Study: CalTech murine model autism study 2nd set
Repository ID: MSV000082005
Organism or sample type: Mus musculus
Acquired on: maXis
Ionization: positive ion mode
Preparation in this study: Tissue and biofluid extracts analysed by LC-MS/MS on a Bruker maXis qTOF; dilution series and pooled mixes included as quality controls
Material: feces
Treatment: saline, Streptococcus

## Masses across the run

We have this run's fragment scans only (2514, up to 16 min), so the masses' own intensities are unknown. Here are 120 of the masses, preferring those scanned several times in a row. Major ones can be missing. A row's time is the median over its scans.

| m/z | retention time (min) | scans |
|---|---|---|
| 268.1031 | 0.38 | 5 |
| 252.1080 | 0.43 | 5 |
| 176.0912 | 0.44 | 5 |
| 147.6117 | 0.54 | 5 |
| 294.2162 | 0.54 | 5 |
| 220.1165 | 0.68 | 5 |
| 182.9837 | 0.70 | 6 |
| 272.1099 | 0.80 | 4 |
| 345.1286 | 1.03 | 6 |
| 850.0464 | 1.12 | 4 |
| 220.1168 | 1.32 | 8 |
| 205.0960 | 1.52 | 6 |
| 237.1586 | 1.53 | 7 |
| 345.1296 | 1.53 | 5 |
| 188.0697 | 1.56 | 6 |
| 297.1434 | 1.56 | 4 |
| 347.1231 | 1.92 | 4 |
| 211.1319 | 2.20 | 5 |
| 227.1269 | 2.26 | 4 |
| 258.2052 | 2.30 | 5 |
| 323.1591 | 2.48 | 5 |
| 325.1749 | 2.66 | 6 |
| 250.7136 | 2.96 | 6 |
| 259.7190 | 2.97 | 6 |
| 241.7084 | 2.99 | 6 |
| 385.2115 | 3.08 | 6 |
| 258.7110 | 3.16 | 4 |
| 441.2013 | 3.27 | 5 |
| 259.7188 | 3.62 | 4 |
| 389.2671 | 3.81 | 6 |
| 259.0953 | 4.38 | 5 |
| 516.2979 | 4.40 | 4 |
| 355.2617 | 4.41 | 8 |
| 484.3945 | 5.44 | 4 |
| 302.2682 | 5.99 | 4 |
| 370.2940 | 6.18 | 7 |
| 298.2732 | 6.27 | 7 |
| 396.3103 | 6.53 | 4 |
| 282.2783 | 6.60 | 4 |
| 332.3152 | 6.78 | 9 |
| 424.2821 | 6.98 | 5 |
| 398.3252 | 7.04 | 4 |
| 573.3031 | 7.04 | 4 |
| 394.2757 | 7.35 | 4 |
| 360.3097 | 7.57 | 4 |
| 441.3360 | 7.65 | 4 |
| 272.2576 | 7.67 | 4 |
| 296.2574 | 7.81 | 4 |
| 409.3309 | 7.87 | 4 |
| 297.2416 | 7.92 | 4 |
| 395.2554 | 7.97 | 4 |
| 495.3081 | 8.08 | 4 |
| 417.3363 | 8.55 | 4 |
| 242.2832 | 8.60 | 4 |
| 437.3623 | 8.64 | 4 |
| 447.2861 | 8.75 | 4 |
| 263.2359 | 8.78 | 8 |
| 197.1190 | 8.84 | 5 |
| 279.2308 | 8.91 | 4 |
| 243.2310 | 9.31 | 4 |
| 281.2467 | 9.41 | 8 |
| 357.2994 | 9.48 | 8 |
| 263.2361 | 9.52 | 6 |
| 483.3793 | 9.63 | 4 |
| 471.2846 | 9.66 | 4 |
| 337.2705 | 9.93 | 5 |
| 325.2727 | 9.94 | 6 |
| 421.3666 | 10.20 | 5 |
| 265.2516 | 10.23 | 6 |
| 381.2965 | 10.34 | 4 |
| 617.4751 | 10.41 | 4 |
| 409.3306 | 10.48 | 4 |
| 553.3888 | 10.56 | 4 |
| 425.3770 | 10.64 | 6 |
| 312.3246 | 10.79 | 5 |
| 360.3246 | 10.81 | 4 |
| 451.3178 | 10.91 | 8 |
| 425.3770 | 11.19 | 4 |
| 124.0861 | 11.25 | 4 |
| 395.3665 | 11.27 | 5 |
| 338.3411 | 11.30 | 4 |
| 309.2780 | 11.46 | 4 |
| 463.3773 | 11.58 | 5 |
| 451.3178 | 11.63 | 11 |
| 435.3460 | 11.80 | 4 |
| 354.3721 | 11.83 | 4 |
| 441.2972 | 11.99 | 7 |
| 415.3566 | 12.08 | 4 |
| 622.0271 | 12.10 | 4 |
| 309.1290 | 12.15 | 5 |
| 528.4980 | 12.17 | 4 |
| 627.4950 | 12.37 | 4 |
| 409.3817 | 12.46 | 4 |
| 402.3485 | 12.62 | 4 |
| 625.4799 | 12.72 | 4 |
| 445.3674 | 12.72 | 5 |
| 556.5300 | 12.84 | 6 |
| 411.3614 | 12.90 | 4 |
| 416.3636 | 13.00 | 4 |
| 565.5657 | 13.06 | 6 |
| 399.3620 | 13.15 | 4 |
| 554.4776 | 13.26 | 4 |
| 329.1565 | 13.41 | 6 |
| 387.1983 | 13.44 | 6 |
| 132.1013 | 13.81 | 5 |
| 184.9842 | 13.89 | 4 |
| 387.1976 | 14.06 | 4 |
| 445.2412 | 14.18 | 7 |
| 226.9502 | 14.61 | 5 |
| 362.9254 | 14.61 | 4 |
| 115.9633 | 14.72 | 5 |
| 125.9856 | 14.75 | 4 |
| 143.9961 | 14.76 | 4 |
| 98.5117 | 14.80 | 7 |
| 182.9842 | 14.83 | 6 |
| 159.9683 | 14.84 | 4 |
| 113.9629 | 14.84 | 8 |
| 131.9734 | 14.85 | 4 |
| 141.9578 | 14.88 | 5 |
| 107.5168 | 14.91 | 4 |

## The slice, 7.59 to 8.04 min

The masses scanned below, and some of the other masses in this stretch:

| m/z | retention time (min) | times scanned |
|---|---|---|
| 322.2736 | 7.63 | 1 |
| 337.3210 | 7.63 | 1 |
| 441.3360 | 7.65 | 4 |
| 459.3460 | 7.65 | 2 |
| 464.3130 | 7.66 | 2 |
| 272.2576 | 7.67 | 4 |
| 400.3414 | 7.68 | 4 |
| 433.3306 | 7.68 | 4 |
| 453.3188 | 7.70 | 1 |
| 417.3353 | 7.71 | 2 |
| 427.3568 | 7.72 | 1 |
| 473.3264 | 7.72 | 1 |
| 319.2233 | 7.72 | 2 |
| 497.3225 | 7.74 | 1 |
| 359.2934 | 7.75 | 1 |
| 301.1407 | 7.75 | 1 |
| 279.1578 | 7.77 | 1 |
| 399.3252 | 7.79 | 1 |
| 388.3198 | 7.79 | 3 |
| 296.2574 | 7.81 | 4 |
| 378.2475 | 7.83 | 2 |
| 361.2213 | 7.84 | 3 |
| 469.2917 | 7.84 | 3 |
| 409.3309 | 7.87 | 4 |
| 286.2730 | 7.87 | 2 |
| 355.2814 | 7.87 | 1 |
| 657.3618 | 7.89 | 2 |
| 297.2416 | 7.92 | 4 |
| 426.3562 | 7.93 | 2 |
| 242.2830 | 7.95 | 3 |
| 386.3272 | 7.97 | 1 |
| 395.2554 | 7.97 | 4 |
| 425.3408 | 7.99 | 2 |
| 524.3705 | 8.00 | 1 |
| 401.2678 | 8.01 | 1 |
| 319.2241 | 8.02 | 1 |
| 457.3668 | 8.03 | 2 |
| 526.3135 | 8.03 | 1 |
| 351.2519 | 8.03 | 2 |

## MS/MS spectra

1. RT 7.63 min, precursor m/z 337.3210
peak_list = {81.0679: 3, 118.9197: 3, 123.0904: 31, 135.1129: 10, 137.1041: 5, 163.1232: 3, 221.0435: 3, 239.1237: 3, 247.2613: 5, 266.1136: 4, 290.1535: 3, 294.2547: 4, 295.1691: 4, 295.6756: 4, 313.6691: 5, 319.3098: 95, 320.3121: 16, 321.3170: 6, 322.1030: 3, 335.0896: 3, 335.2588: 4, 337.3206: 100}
Likely formula C21H40N2O ([M+H]+, ion C21H41N2O+).
Annotated peaks:
m/z 337.3206 C21H41N2O+ (precursor)
m/z 319.3098 C21H39N2+ (H2O lost)
m/z 123.0904 C7H11N2+

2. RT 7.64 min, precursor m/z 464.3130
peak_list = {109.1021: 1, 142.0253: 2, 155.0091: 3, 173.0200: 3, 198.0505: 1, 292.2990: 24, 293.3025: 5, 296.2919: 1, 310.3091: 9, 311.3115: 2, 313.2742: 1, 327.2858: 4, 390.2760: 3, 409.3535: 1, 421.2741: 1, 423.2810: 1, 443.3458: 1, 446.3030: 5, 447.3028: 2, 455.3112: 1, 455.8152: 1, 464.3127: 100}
Likely formula C23H46NO6P ([M+H]+, ion C23H47NO6P+).
Ranked candidates for C23H46NO6P [M+H]+:
CCCCCC=CCC=CCCCCCCCCNCCOP(=O)(O)OCC(O)CO (in silico) 14%
something else 86%
Annotated peaks:
m/z 464.3127 C23H47NO6P+ (precursor)
m/z 390.2760 C20H41NO4P+ (C3H6O2 lost)
m/z 310.3091 C20H40NO+ (C3H7O5P lost)
m/z 296.2919 C19H38NO+ (C4H9O5P lost)
m/z 292.2990 C20H38N+ (C3H9O6P lost)
m/z 173.0200 C3H10O6P+
m/z 155.0091 C3H8O5P+
m/z 142.0253 C2H9NO4P+

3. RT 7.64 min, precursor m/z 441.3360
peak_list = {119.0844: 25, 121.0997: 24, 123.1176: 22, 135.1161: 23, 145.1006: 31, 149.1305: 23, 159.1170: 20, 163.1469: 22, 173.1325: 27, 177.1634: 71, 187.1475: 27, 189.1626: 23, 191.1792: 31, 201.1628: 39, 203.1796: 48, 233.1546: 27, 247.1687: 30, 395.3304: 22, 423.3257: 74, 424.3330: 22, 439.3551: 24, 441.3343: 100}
Ion formula C29H45O3+; adduct and structure open.
Annotated peaks:
m/z 441.3343 C29H45O3+ (precursor)
m/z 424.3330 C29H44O2+•
m/z 423.3257 C29H43O2+ (H2O lost)
m/z 395.3304 C28H43O+ (CH2O2 lost)
m/z 247.1687 C16H23O2+ (C13H22O lost)
m/z 201.1628 C15H21+
m/z 191.1792 C14H23+
m/z 189.1626 C14H21+
m/z 187.1475 C14H19+
m/z 177.1634 C13H21+
m/z 173.1325 C13H17+
m/z 163.1469 C12H19+
m/z 159.1170 C12H15+
m/z 145.1006 C11H13+
m/z 135.1161 C10H15+
m/z 121.0997 C9H13+
m/z 119.0844 C9H11+

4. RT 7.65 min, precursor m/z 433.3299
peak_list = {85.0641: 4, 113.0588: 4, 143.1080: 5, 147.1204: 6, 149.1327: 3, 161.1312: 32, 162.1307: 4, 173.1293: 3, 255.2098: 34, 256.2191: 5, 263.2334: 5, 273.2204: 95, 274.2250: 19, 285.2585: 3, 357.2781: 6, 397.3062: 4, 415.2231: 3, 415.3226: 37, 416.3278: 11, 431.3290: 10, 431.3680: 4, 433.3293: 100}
[M+H]+ of C27H44O4; a weak lead is Barbourgenin, CC1C2C(CC3C4CCC5CC(O)CCC5(C)C4CCC32C)OC12CCC(CO)CO2 or something close to it.
Ranked candidates for C27H44O4 [M+H]+:
Barbourgenin, CC1C2C(CC3C4CCC5CC(O)CCC5(C)C4CCC32C)OC12CCC(CO)CO2 5%
CC1C2C(CC3C4CCC5CC(O)CCC5(C)C4CCC32C)OC12CCC(C)(O)CO2 5%
CC1COC2(OC3CC4C5CCC6CC(O)CCC6(C)C5CCC4(C)C3C2C)C(O)C1 4%
CC1COC(C2(O)OC3CC4C5CCC6CC(O)CCC6(C)C5CCC4(C)C3C2C)C1 3%
something else 83%
Annotated peaks:
m/z 433.3293 C27H45O4+ (precursor)
m/z 397.3062 C27H41O2+ (2 H2O lost)
m/z 357.2781 C24H37O2+ (C3H8O2 lost)
m/z 273.2204 C19H29O+ (C8H16O3 lost)
m/z 255.2098 C19H27+ (C8H18O4 lost)
m/z 161.1312 C12H17+
m/z 113.0588 C6H9O2+
m/z 85.0641 C5H9O+

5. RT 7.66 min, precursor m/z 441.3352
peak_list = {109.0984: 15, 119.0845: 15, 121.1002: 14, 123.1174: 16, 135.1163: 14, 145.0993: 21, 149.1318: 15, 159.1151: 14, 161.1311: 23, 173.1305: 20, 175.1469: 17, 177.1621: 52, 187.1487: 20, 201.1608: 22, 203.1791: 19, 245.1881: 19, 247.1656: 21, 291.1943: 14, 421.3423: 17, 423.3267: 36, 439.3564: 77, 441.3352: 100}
Ion formula C29H45O3+; adduct and structure open.

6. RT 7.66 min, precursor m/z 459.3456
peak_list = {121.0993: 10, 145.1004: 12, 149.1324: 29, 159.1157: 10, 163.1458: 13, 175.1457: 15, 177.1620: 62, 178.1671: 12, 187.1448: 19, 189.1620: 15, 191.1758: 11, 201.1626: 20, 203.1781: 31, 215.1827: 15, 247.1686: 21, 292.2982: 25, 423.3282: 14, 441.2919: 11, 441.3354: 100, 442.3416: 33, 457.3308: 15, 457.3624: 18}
Likely formula C29H46O4 ([M+H]+, ion C29H47O4+).
Annotated peaks:
m/z 441.3354 C29H45O3+ (H2O lost)
m/z 247.1686 C16H23O2+
m/z 203.1781 C15H23+
m/z 201.1626 C15H21+
m/z 189.1620 C14H21+
m/z 177.1620 C13H21+
m/z 159.1157 C12H15+
m/z 149.1324 C11H17+
m/z 145.1004 C11H13+

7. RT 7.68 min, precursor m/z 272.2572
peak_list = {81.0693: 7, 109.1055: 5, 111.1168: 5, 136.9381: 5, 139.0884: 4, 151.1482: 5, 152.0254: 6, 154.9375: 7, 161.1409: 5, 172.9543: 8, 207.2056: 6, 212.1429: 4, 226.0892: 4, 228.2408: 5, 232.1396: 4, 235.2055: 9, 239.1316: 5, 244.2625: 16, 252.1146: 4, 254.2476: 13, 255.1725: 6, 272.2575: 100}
Ion formula C16H34NO2+; adduct and structure open.

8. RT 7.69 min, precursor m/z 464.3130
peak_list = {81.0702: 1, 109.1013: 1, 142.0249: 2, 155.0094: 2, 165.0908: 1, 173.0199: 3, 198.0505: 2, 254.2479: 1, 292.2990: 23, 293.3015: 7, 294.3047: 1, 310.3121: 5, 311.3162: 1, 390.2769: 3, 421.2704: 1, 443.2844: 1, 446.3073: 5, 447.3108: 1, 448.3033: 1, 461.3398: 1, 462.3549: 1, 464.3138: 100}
Likely formula C23H46NO6P ([M+H]+, ion C23H47NO6P+). Class: Glycerophospholipids.
Ranked candidates for C23H46NO6P [M+H]+:
CCCCCC=CCC=CCCCCCCCCNCCOP(=O)(O)OCC(O)CO (in silico) 14%
something else 86%
Annotated peaks:
m/z 464.3138 C23H47NO6P+ (precursor)
m/z 421.2704 C21H42O6P+ (C2H5N lost)
m/z 292.2990 C20H38N+ (C3H9O6P lost)
m/z 173.0199 C3H10O6P+
m/z 165.0908 C10H13O2+
m/z 155.0094 C3H8O5P+
m/z 142.0249 C2H9NO4P+

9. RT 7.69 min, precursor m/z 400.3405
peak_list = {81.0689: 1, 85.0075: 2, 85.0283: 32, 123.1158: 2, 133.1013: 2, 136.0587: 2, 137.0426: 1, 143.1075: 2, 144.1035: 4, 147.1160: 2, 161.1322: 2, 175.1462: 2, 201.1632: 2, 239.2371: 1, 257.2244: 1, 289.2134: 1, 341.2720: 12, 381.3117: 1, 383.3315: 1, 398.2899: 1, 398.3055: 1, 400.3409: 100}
Ion formula C23H46NO4+; adduct and structure open.
Annotated peaks:
m/z 400.3409 C23H46NO4+ (precursor)
m/z 201.1632 C15H21+
m/z 161.1322 C12H17+
m/z 147.1160 C11H15+
m/z 133.1013 C10H13+
m/z 123.1158 C9H15+
m/z 85.0283 C4H5O2+

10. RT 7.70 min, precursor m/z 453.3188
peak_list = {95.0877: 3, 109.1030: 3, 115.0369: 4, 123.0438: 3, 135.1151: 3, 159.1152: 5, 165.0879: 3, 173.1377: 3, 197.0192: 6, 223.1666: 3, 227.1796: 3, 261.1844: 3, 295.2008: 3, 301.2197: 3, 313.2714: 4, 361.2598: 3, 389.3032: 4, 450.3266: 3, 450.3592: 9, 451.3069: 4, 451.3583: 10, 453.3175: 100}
Neutral losses: CH2O2 + H2O to 389.3032. Low-mass fragments fit 123.0438 C7H7O2+.

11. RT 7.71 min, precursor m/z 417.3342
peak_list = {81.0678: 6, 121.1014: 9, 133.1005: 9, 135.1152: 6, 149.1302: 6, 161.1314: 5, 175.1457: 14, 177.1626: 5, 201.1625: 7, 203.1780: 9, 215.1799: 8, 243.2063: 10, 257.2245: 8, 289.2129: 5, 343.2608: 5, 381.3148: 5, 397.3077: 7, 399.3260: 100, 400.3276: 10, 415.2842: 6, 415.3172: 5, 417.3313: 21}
Ion formula C27H45O3+; adduct and structure open. This scan alone may not settle the call.

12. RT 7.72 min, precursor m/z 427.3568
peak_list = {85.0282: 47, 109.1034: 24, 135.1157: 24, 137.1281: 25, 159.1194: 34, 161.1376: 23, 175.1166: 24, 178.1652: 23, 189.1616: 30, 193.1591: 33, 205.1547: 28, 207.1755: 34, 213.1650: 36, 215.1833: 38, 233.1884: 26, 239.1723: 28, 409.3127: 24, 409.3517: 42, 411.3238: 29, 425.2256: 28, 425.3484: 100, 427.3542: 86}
Tentative composition C29H47O2+. This scan alone may not settle the call. Much of the strong signal is not assigned to this ion.

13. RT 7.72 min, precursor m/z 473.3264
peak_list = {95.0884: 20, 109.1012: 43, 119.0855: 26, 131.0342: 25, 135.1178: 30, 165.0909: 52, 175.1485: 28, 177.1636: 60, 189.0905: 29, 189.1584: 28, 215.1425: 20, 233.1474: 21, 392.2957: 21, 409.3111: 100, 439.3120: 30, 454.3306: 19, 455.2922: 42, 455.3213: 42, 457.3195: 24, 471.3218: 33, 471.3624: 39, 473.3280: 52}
Neutral losses: CH2O2 + H2O to 409.3111. Low-mass fragments fit 165.0909 C10H13O2+, 119.0855 C9H11+, 109.1012 C8H13+.

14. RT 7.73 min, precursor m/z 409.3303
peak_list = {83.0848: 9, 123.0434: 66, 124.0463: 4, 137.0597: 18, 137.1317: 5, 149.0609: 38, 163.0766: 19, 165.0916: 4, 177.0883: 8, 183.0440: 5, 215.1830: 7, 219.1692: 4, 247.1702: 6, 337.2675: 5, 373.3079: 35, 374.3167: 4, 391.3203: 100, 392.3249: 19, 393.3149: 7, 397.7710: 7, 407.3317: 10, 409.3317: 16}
Likely formula C25H44O4 ([M+H]+, ion C25H45O4+).
Annotated peaks:
m/z 409.3317 C25H45O4+ (precursor)
m/z 391.3203 C25H43O3+ (H2O lost)
m/z 373.3079 C25H41O2+ (2 H2O lost)
m/z 137.1317 C10H17+
m/z 137.0597 C8H9O2+
m/z 123.0434 C7H7O2+
m/z 83.0848 C6H11+

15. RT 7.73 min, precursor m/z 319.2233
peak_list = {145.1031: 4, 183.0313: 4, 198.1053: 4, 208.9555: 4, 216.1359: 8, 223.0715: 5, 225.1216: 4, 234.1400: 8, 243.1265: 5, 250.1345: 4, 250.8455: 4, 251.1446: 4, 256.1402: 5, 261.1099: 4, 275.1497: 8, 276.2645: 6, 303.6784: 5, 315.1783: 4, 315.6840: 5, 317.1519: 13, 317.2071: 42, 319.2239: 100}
Ion formula C18H32NaO3+; adduct and structure open. This ion alone may not settle the call.

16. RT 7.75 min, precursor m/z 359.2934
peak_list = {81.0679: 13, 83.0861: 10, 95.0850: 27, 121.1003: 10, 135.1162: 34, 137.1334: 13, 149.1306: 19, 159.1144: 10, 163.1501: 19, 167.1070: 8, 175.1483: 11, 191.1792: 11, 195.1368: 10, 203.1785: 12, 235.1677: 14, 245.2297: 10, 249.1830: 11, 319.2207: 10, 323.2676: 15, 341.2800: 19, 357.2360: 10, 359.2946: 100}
Ion formula C24H39O2+; adduct and structure open. This scan alone may not settle the call.

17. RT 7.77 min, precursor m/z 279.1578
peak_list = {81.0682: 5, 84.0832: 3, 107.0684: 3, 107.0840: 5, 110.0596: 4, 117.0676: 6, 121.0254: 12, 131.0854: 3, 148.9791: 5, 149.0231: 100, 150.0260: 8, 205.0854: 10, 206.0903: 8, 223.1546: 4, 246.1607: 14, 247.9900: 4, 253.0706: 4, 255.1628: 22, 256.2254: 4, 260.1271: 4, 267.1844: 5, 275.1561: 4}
[M+H]+ of C16H22O4; a weak lead is Dibutyl phthalate, CCCCOC(=O)c1ccccc1C(=O)OCCCC or something close to it. Class: Benzene and substituted derivatives.
Ranked candidates for C16H22O4 [M+H]+:
Dibutyl phthalate, CCCCOC(=O)c1ccccc1C(=O)OCCCC 26%
Diisobutyl phthalate, CC(C)COC(=O)c1ccccc1C(=O)OCC(C)C 4%
something else 70%
Annotated peaks:
m/z 205.0854 C12H13O3+ (C4H10O lost)
m/z 149.0231 C8H5O3+ (C8H18O lost)
m/z 107.0840 C8H11+ (C8H12O4 lost)

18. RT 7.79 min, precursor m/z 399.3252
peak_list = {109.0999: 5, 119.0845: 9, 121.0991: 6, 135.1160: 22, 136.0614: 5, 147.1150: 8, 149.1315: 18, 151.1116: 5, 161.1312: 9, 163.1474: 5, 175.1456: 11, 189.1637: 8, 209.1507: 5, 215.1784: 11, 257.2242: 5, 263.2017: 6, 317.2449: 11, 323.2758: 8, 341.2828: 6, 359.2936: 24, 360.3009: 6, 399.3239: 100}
Ion formula C27H43O2+; adduct and structure open.
Ranked candidates:
3-hydroxy-5-cholestenoic acid, CC(CCCC(C)C1CCC2C3CC=C4CC(O)CCC4(C)C3CCC12C)C(=O)O as [M+H-H2O]+ 4%
COC(C)OC(=O)CCC(C)C1CCC2C3CCC4CC(O)CCC4(C)C3CCC12C as [M+H-2H2O]+ 4%
CC(CCC(=O)OCCCO)C1CCC2C3CCC4CC(O)CCC4(C)C3CCC12C as [M+H-2H2O]+ (in silico) 3%
something else 89%
Annotated peaks:
m/z 399.3239 C27H43O2+ (precursor)
m/z 360.3009 C24H40O2+•
m/z 359.2936 C24H39O2+ (C3H4 lost)
m/z 341.2828 C24H37O+ (C3H6O lost)
m/z 317.2449 C21H33O2+ (C6H10 lost)
m/z 257.2242 C19H29+ (C8H14O2 lost)
m/z 215.1784 C16H23+ (C11H20O2 lost)
m/z 189.1637 C14H21+
m/z 163.1474 C12H19+
m/z 161.1312 C12H17+
m/z 151.1116 C10H15O+
m/z 149.1315 C11H17+
m/z 135.1160 C10H15+
m/z 119.0845 C9H11+
m/z 109.0999 C8H13+

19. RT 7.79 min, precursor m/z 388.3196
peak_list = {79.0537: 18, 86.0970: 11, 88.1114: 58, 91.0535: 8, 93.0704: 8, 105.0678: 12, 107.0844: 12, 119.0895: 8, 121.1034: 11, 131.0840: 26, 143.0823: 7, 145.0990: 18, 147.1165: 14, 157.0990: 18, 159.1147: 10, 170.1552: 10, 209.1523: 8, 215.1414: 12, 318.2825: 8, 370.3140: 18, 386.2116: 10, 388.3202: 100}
Ion formula C25H42NO2+; adduct and structure open.

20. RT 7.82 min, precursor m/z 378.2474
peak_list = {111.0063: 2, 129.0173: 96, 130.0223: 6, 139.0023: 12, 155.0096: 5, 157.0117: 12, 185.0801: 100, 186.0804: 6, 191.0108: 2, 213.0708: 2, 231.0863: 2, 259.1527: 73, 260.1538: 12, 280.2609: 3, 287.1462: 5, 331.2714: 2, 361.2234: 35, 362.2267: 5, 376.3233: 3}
[M+NH4]+ of C18H32O7, probably Tributyl citrate, CCCCOC(=O)CC(O)(CC(=O)OCCCC)C(=O)OCCCC.
Ranked candidates for C18H32O7 [M+NH4]+:
Tributyl citrate, CCCCOC(=O)CC(O)(CC(=O)OCCCC)C(=O)OCCCC 71%
dibutyl 2-(1-butylperoxyethenyl)-2-hydroxybutanedioate, C=C(OOCCCC)C(O)(CC(=O)OCCCC)C(=O)OCCCC 8%
tris(2-methylpropyl) 2-hydroxypropane-1,2,3-tricarboxylate, CC(C)COC(=O)CC(O)(CC(=O)OCC(C)C)C(=O)OCC(C)C 7%
CCCCOC(=O)CC(O)(CC(=O)OCC(C)C)C(=O)OCCCC 4%
tributyl 1-hydroxypropane-1,2,3-tricarboxylate, CCCCOC(=O)CC(C(=O)OCCCC)C(O)C(=O)OCCCC 3%
something else 7%
Annotated peaks:
m/z 259.1527 C13H23O5+ (C5H13NO2 lost)
m/z 185.0801 C9H13O4+
m/z 157.0117 C6H5O5+
m/z 129.0173 C5H5O4+

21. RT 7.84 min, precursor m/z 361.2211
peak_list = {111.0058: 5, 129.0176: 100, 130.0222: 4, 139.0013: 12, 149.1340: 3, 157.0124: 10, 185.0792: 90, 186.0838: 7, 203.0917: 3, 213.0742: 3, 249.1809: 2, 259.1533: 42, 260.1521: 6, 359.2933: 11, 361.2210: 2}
Elutes with scan 20, and the two masses fit one molecule, C18H32O7, as [M+NH4]+ there and [M+H]+ here. [M+H]+ of C18H32O7, probably Tributyl citrate, CCCCOC(=O)CC(O)(CC(=O)OCCCC)C(=O)OCCCC.
Ranked candidates for C18H32O7 [M+H]+:
Tributyl citrate, CCCCOC(=O)CC(O)(CC(=O)OCCCC)C(=O)OCCCC 86%
something else 14%
Annotated peaks:
m/z 361.2210 C18H33O7+ (precursor)
m/z 259.1533 C13H23O5+ (C5H10O2 lost)
m/z 185.0792 C9H13O4+ (C9H20O3 lost)
m/z 157.0124 C6H5O5+
m/z 129.0176 C5H5O4+

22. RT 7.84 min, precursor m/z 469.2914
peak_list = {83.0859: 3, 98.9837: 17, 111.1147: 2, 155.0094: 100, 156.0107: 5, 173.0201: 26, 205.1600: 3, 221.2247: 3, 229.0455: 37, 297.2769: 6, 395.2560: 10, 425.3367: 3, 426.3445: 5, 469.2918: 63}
[M+H]+ of LPG O-16:1, C22H45O8P.
Annotated peaks:
m/z 469.2918 C22H46O8P+ (precursor)
m/z 297.2769 C19H37O2+ (C3H9O6P lost)
m/z 229.0455 C6H14O7P+
m/z 173.0201 C3H10O6P+
m/z 155.0094 C3H8O5P+
m/z 98.9837 H4O4P+

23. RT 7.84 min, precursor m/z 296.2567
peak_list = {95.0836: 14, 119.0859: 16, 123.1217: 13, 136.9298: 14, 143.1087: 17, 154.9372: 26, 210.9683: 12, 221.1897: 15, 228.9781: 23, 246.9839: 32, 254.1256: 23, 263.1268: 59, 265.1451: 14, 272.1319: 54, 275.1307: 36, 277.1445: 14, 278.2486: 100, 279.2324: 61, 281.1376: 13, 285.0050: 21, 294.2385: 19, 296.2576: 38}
Tentative composition C18H34NO2+. Much of the strong signal is not assigned to this ion.

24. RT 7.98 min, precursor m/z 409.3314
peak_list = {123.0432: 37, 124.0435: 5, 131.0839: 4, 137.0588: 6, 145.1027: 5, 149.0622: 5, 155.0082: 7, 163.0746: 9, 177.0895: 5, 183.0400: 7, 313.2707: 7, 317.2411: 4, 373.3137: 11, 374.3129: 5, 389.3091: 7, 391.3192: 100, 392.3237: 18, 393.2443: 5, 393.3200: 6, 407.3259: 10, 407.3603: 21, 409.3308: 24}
Ion formula C25H45O4+; adduct and structure open. This scan alone may not settle the call.
Annotated peaks:
m/z 409.3308 C25H45O4+ (precursor)
m/z 391.3192 C25H43O3+ (H2O lost)
m/z 313.2707 C19H37O3+ (C6H8O lost)
m/z 177.0895 C11H13O2+
m/z 163.0746 C10H11O2+
m/z 137.0588 C8H9O2+
m/z 131.0839 C10H11+
m/z 123.0432 C7H7O2+

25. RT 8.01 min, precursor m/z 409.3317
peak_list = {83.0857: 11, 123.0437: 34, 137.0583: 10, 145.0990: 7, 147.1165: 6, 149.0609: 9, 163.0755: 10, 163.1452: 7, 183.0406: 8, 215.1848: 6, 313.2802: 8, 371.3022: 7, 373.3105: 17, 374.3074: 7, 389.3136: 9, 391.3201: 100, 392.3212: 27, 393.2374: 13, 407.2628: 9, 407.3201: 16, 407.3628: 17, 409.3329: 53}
Neutral losses: H2O to 391.3201, 2 H2O to 373.3105. Low-mass fragments fit 147.1165 C11H15+, 123.0437 C7H7O2+, 83.0857 C6H11+.

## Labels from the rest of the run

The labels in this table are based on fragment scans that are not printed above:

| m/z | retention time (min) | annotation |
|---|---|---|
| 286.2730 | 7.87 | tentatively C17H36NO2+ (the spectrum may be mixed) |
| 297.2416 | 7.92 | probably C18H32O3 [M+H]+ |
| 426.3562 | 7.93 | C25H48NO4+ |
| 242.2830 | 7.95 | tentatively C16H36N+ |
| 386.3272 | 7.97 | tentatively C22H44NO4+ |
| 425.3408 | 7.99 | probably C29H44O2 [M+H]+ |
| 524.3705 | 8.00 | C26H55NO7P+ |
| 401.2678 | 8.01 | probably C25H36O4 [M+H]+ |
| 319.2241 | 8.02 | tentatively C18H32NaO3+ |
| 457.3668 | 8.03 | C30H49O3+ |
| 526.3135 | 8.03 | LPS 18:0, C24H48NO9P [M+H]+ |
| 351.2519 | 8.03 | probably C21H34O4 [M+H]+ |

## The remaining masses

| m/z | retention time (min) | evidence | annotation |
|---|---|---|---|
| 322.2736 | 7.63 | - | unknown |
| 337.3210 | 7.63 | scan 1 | probably C21H40N2O [M+H]+ |
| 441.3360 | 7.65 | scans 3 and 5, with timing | probably [M+H-H2O]+ of the molecule that gives 459.3460 (C29H46O4) |
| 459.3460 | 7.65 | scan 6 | probably C29H46O4 [M+H]+ |
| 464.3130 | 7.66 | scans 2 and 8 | probably C23H46NO6P [M+H]+ |
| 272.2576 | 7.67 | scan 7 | probably C16H34NO2+ |
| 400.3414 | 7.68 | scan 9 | C23H46NO4+ |
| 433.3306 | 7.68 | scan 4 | tentatively Barbourgenin or an isomer, C27H44O4 [M+H]+ |
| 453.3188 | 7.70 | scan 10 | unknown |
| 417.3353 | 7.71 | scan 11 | probably C27H45O3+ |
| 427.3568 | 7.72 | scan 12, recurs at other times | tentatively C29H47O2+ (the spectrum may be mixed) (perhaps background, or a peak's tail) |
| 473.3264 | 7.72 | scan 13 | unknown |
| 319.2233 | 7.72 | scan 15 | probably C18H32NaO3+ |
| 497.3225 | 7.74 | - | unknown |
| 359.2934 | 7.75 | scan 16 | probably C24H39O2+ |
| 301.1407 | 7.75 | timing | probably [M+Na]+ of the molecule that gives 279.1578 (tentatively Dibutyl phthalate or an isomer), usually a lab contaminant |
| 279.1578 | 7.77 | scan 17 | tentatively Dibutyl phthalate or an isomer, C16H22O4 [M+H]+, usually a lab contaminant |
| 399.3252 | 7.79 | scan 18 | C27H43O2+ |
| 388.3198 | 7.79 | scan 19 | probably C25H42NO2+ |
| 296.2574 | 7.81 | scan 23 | tentatively C18H34NO2+ (the spectrum may be mixed) |
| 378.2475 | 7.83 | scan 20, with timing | probably [M+NH4]+ of the molecule that gives 361.2213 (likely Tributyl citrate), usually a lab contaminant |
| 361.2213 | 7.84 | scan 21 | likely Tributyl citrate, C18H32O7 [M+H]+, usually a lab contaminant |
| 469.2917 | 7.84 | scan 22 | LPG O-16:1, C22H45O8P [M+H]+ |
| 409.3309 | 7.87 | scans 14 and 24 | probably C25H44O4 [M+H]+ |
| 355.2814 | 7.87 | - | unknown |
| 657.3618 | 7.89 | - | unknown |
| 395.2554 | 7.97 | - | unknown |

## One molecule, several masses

- At 7.65 min, 2 masses probably come from one molecule, C29H46O4: 459.3460 [M+H]+ and 441.3360 [M+H-H2O]+.
- At 7.77 min, 2 masses probably come from one molecule, tentatively Dibutyl phthalate or an isomer (C16H22O4), usually a lab contaminant: 279.1578 [M+H]+ and 301.1407 [M+Na]+.
- At 7.84 min, 2 masses probably come from one molecule, likely Tributyl citrate (C18H32O7), usually a lab contaminant: 361.2213 [M+H]+ and 378.2475 [M+NH4]+.